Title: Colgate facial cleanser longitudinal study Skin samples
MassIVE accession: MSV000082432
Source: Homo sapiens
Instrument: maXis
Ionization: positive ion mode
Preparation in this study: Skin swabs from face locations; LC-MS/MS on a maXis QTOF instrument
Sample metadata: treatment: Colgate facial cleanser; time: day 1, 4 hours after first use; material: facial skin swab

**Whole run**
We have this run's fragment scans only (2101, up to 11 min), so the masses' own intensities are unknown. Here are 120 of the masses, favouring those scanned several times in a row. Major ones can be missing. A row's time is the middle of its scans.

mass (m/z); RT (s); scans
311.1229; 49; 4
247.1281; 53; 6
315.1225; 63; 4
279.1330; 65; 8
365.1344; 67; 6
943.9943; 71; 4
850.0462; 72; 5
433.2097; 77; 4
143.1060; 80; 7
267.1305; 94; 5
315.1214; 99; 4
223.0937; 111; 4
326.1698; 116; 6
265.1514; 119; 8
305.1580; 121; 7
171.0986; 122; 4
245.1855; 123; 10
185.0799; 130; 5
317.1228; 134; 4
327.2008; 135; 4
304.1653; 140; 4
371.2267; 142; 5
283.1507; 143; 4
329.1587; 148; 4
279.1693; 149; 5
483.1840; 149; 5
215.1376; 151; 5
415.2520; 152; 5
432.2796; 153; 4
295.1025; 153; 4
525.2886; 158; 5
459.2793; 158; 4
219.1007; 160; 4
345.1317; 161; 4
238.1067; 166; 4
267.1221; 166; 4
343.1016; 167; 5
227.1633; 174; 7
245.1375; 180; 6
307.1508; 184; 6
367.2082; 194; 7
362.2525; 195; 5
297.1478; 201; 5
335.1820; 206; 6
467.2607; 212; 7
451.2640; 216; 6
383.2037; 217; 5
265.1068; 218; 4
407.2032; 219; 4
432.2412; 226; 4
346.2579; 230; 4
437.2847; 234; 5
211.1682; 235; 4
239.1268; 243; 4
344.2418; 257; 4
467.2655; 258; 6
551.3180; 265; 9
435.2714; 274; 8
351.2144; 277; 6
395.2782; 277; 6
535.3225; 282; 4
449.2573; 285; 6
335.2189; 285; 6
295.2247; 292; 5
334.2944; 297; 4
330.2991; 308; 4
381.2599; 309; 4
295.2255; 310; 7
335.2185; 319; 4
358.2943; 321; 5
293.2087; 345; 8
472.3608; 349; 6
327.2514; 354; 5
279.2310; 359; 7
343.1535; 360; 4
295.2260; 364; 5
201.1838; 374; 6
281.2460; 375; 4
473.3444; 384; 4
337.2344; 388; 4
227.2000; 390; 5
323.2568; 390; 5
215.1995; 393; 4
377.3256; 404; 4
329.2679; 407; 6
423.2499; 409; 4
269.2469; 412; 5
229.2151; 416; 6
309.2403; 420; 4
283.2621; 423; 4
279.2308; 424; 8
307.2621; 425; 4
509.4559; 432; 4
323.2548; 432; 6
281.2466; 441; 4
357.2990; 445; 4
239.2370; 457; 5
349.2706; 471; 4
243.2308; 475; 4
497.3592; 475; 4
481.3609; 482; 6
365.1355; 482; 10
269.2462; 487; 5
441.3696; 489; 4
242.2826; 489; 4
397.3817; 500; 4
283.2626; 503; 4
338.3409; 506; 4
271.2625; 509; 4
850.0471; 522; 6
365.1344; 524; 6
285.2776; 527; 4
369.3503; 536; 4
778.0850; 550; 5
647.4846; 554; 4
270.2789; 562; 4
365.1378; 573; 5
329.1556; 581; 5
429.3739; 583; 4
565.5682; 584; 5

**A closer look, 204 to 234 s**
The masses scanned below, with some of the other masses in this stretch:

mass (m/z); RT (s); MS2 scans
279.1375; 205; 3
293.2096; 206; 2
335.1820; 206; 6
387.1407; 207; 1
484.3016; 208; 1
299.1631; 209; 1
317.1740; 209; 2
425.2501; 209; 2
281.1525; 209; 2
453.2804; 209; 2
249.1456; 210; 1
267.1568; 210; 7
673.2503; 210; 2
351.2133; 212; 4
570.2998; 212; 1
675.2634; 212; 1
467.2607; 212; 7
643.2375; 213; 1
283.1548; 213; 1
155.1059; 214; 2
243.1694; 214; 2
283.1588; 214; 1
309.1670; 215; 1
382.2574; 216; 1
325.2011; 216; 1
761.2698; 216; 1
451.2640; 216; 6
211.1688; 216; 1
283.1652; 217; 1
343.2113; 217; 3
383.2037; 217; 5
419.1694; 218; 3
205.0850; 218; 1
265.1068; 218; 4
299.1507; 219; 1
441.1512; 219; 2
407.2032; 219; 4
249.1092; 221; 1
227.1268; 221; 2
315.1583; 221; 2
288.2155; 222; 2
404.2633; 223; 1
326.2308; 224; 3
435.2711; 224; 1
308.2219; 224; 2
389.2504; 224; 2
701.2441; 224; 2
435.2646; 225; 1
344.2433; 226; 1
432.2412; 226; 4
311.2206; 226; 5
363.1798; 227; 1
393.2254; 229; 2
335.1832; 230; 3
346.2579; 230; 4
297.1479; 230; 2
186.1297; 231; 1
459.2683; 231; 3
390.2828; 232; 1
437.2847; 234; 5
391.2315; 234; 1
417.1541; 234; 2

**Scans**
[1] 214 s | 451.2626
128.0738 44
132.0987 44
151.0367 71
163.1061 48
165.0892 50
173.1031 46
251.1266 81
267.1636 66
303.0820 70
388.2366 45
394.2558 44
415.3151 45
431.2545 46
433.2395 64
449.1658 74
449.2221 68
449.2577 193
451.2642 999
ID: Mass differences fit HF to 431.2545. Small ions: 163.1061 C6H15N2O3+. Formula: undetermined. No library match.

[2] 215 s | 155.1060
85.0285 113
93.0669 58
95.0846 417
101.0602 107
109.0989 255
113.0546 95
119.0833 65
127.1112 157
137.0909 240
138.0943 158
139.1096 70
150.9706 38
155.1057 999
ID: Ion formula C9H15O2+; adduct and structure open. A better scan would help confirm this.

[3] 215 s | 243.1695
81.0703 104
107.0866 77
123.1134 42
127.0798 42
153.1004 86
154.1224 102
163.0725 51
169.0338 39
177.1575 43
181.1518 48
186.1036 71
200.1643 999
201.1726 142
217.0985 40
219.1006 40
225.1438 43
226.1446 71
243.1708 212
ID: Best ion formula, uncertain: C12H23N2O3+.
Structure candidates for C12H22N2O3 [M+H]+, most likely first: 2-formyl-4-methyl-6-morpholin-4-ylhexanamide, CC(CCN1CCOCC1)CC(C=O)C(N)=O, p=0.09; 2-acetyl-N-carbamoyl-2-ethyl-3-methylhexanamide, CCCC(C)C(CC)(C(C)=O)C(=O)NC(N)=O, p=0.06; [2-(piperidin-3-ylmethyl)oxan-4-yl] carbamate, NC(=O)OC1CCOC(CC2CCCNC2)C1, p=0.04; CNC(=O)C(CCCC1CCCC1)OC(N)=O, p=0.03; not listed, p=0.78
Peak assignments: m/z 81.0703 C6H9+; m/z 153.1004 C8H13N2O+; m/z 154.1224 C9H16NO+; m/z 177.1575 C8H21N2O2+; m/z 200.1643 C11H22NO2+; m/z 243.1708 C12H23N2O3+ (precursor)

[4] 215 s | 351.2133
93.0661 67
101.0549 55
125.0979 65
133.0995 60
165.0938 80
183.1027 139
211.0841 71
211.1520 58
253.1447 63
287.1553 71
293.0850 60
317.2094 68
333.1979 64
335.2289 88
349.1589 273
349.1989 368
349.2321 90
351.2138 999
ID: Best ion formula, uncertain: C20H31O5+. A better scan would help confirm this.

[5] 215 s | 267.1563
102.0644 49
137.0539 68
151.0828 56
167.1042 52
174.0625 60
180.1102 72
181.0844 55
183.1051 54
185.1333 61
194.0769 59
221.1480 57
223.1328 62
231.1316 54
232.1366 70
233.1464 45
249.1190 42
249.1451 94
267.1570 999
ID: Ion formula C15H23O4+; adduct and structure open. A better scan would help confirm this.

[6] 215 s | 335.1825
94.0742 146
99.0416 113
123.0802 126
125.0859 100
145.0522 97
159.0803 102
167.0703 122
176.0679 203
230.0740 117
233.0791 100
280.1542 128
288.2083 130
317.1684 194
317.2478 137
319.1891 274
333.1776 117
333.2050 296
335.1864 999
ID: Best ion formula, uncertain: C19H27O5+. A better scan would help confirm this.

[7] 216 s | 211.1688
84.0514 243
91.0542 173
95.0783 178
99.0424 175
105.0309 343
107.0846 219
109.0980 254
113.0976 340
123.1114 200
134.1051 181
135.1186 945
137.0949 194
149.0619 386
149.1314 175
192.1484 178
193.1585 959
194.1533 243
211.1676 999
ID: Likely formula C13H22O2 ([M+H]+, ion C13H23O2+). Much of the strong signal is not assigned to this ion.

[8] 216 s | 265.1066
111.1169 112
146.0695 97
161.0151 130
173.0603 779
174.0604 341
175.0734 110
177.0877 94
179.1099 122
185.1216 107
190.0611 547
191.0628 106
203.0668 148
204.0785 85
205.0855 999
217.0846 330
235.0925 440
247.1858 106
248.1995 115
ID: Ion formula C14H17O5+; adduct and structure open. A better scan would help confirm this.

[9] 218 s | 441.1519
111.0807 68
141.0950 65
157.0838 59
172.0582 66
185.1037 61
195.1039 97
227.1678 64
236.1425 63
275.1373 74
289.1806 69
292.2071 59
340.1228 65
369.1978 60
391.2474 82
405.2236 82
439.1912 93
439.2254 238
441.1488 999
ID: Best ion formula, uncertain: C22H26NaO8+. A better scan would help confirm this.

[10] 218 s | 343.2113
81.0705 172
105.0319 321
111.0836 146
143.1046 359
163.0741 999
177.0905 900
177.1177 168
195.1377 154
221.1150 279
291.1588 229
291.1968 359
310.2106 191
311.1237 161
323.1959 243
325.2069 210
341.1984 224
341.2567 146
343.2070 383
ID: Small ions: 81.0705 C6H9+. Formula: undetermined. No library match.

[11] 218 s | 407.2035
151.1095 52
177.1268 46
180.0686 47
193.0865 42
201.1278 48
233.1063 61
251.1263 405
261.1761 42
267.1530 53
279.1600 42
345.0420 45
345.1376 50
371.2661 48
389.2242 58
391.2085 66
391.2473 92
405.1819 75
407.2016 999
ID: Best ion formula, uncertain: C22H31O7+. A better scan would help confirm this.

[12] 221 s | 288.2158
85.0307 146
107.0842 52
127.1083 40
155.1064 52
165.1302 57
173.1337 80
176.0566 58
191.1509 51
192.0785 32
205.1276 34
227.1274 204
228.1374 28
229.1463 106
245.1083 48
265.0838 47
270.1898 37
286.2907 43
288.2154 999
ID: Best ion formula, uncertain: C15H30NO4+. A better scan would help confirm this.

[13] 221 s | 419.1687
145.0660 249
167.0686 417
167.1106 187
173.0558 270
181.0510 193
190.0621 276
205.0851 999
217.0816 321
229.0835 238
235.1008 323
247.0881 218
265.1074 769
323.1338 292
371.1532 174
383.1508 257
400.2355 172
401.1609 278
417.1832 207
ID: Tentatively syringaresinol, COc1cc(C2OCC3C(c4cc(OC)c(O)c(OC)c4)OCC23)cc(OC)c1O (C22H26O8, [M+H]+).

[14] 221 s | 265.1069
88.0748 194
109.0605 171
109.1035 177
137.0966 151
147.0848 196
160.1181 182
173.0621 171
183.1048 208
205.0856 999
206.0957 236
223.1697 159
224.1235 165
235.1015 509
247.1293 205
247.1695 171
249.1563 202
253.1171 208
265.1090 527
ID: Best ion formula, uncertain: C14H17O5+.

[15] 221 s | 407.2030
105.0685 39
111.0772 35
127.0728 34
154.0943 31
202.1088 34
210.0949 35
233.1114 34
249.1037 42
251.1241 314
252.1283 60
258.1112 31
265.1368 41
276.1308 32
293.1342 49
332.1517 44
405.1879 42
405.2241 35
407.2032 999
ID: Best ion formula, uncertain: C22H31O7+. A better scan would help confirm this.

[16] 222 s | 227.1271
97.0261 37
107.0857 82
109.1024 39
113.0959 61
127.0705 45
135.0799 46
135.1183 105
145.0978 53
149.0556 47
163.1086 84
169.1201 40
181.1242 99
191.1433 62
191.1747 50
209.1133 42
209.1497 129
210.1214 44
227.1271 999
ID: Likely formula C12H18O4 ([M+H]+, ion C12H19O4+).

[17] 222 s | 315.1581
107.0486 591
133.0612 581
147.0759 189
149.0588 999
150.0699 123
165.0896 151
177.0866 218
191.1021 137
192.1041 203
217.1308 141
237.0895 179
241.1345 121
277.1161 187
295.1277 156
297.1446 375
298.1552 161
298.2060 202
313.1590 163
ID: Likely formula C19H22O4 ([M+H]+, ion C19H23O4+). Much of the strong signal is not assigned to this ion.

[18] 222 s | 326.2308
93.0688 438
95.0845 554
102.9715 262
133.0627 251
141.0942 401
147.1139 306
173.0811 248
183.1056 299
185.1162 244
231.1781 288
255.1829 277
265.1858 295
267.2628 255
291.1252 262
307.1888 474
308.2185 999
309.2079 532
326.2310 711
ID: Best ion formula, uncertain: C18H32NO4+.

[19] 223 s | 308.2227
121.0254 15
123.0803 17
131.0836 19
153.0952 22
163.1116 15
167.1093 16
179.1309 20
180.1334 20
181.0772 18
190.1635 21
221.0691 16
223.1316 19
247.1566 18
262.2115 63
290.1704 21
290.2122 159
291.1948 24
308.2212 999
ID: Likely formula C18H29NO3 ([M+H]+, ion C18H30NO3+).
Structure candidates for C18H29NO3 [M+H]+, most likely first: O=C(O)CC1(CN2CC3(CCCCC3)CC2=O)CCCCC1, p=0.37; not listed, p=0.63
Peak assignments: m/z 123.0803 C8H11O+; m/z 131.0836 C10H11+; m/z 163.1116 C11H15O+; m/z 223.1316 C13H19O3+; m/z 290.2122 C18H28NO2+; m/z 291.1948 C18H27O3+; m/z 308.2212 C18H30NO3+ (precursor)

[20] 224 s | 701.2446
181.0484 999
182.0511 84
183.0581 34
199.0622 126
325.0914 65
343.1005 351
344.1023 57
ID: Best ion formula, uncertain: C35H41O15+.
Peak assignments: m/z 181.0484 C9H9O4+; m/z 325.0914 C15H17O8+; m/z 343.1005 C15H19O9+

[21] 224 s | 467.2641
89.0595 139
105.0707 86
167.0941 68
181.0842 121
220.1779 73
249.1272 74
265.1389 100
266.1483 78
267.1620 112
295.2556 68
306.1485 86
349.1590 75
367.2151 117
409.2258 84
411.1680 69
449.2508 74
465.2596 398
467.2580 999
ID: Mass differences fit H2O to 449.2508. Small ions: 105.0707 C8H9+, 89.0595 C4H9O2+. Often a marker: 89.0595 (polyethylene glycol unit); isomers are possible. Formula: undetermined. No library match.

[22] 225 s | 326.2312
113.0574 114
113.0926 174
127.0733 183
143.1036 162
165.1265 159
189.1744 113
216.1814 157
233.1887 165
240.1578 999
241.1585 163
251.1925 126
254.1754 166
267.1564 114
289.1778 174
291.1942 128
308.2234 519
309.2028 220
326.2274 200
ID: Best ion formula, uncertain: C18H32NO4+.
Peak assignments: m/z 165.1265 C11H17O+; m/z 233.1887 C16H25O+; m/z 240.1578 C13H22NO3+; m/z 254.1754 C14H24NO3+; m/z 267.1564 C15H23O4+; m/z 291.1942 C18H27O3+; m/z 309.2028 C18H29O4+; m/z 326.2274 C18H32NO4+ (precursor)

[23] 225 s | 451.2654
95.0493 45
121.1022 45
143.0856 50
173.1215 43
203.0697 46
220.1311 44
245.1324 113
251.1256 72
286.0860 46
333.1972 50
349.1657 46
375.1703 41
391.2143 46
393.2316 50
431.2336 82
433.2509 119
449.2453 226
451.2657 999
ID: Mass differences fit H2O to 433.2509. Small ions: 143.0856 C11H11+. Candidate ion formulas, none certain: C24H39N2O4S+, score 0.08. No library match.

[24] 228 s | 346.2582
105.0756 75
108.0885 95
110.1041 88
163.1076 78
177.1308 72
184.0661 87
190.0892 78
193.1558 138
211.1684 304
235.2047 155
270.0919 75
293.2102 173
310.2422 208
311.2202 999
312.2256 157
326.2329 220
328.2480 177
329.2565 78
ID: Best ion formula, uncertain: C18H36NO5+.
Peak assignments: m/z 211.1684 C13H23O2+; m/z 235.2047 C16H27O+; m/z 293.2102 C18H29O3+; m/z 311.2202 C18H31O4+; m/z 328.2480 C18H34NO4+

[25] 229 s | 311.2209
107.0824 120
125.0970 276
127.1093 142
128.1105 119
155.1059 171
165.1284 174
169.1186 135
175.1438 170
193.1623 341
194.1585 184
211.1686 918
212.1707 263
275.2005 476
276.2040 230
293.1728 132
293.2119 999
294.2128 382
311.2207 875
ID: Likely formula C18H30O4 ([M+H]+, ion C18H31O4+).

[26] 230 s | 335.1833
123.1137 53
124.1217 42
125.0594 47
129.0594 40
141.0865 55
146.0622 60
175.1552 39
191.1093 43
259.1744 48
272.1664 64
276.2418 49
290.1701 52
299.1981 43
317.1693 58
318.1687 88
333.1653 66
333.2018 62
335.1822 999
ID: Best ion formula, uncertain: C17H28NaO5+. A better scan would help confirm this.

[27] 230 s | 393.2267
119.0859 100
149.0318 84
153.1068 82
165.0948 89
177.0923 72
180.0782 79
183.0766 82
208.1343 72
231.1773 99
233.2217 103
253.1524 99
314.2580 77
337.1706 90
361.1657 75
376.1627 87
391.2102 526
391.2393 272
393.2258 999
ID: Best ion formula, uncertain: C20H34NaO6+. A better scan would help confirm this.

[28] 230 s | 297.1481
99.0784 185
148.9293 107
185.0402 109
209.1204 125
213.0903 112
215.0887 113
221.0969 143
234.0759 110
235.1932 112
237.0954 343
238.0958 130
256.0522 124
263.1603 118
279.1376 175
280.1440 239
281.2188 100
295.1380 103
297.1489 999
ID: Ion formula C19H21O3+; adduct and structure open.

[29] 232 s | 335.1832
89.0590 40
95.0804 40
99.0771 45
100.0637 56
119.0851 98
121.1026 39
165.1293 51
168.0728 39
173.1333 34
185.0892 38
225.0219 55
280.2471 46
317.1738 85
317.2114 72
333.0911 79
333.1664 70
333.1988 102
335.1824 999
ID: Best ion formula, uncertain: C17H28NaO5+. A better scan would help confirm this.

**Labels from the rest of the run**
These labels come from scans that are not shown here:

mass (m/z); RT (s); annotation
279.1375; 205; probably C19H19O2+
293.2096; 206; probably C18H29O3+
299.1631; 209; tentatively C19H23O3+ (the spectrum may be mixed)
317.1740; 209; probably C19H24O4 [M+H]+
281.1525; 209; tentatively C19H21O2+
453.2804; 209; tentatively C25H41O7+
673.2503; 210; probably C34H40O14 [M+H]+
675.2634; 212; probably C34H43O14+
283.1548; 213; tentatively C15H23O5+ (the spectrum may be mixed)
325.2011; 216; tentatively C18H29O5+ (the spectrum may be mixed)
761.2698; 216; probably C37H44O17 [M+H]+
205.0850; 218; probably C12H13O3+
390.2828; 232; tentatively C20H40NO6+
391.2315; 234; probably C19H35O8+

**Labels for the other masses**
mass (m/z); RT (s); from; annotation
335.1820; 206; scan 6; tentatively C19H27O5+
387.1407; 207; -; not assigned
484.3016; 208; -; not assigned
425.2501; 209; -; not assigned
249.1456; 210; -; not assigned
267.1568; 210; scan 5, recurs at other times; probably C15H23O4+ (perhaps background, or a peak's tail)
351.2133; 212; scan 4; tentatively C20H31O5+
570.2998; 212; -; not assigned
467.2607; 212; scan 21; not assigned
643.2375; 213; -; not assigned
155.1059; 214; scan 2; probably C9H15O2+
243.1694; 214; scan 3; tentatively C12H23N2O3+
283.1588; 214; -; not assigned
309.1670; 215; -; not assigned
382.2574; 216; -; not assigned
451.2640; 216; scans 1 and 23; not assigned
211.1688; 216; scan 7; probably C13H22O2 [M+H]+ (the spectrum may be mixed)
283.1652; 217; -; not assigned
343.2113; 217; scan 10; not assigned
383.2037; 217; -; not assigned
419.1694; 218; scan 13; tentatively syringaresinol, C22H26O8 [M+H]+
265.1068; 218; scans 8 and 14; probably C14H17O5+
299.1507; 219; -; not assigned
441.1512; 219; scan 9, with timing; probably [M+Na]+ of the molecule that gives 419.1694 (tentatively syringaresinol)
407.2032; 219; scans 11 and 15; tentatively C22H31O7+
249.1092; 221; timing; probably [M+Na]+ of the molecule that gives 227.1268 (C12H18O4)
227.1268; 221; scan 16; probably C12H18O4 [M+H]+
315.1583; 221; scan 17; probably C19H22O4 [M+H]+ (the spectrum may be mixed)
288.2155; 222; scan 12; tentatively C15H30NO4+
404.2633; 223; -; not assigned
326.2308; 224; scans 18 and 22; tentatively C18H32NO4+
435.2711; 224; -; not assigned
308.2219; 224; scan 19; probably C18H29NO3 [M+H]+
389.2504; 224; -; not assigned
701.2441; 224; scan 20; tentatively C35H41O15+
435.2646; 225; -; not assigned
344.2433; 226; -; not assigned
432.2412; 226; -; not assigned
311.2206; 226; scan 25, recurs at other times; probably C18H30O4 [M+H]+ (perhaps background, or a peak's tail)
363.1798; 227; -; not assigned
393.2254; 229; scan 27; tentatively C20H34NaO6+
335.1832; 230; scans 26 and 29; tentatively C17H28NaO5+
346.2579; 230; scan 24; tentatively C18H36NO5+
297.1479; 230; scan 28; probably C19H21O3+
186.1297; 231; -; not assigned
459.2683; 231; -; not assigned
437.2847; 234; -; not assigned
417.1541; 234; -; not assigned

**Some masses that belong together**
- At 218 s, 2 masses probably come from one molecule, tentatively syringaresinol (C22H26O8): 419.1694 [M+H]+ and 441.1512 [M+Na]+.
- At 221 s, 2 masses probably come from one molecule, C12H18O4: 227.1268 [M+H]+ and 249.1092 [M+Na]+.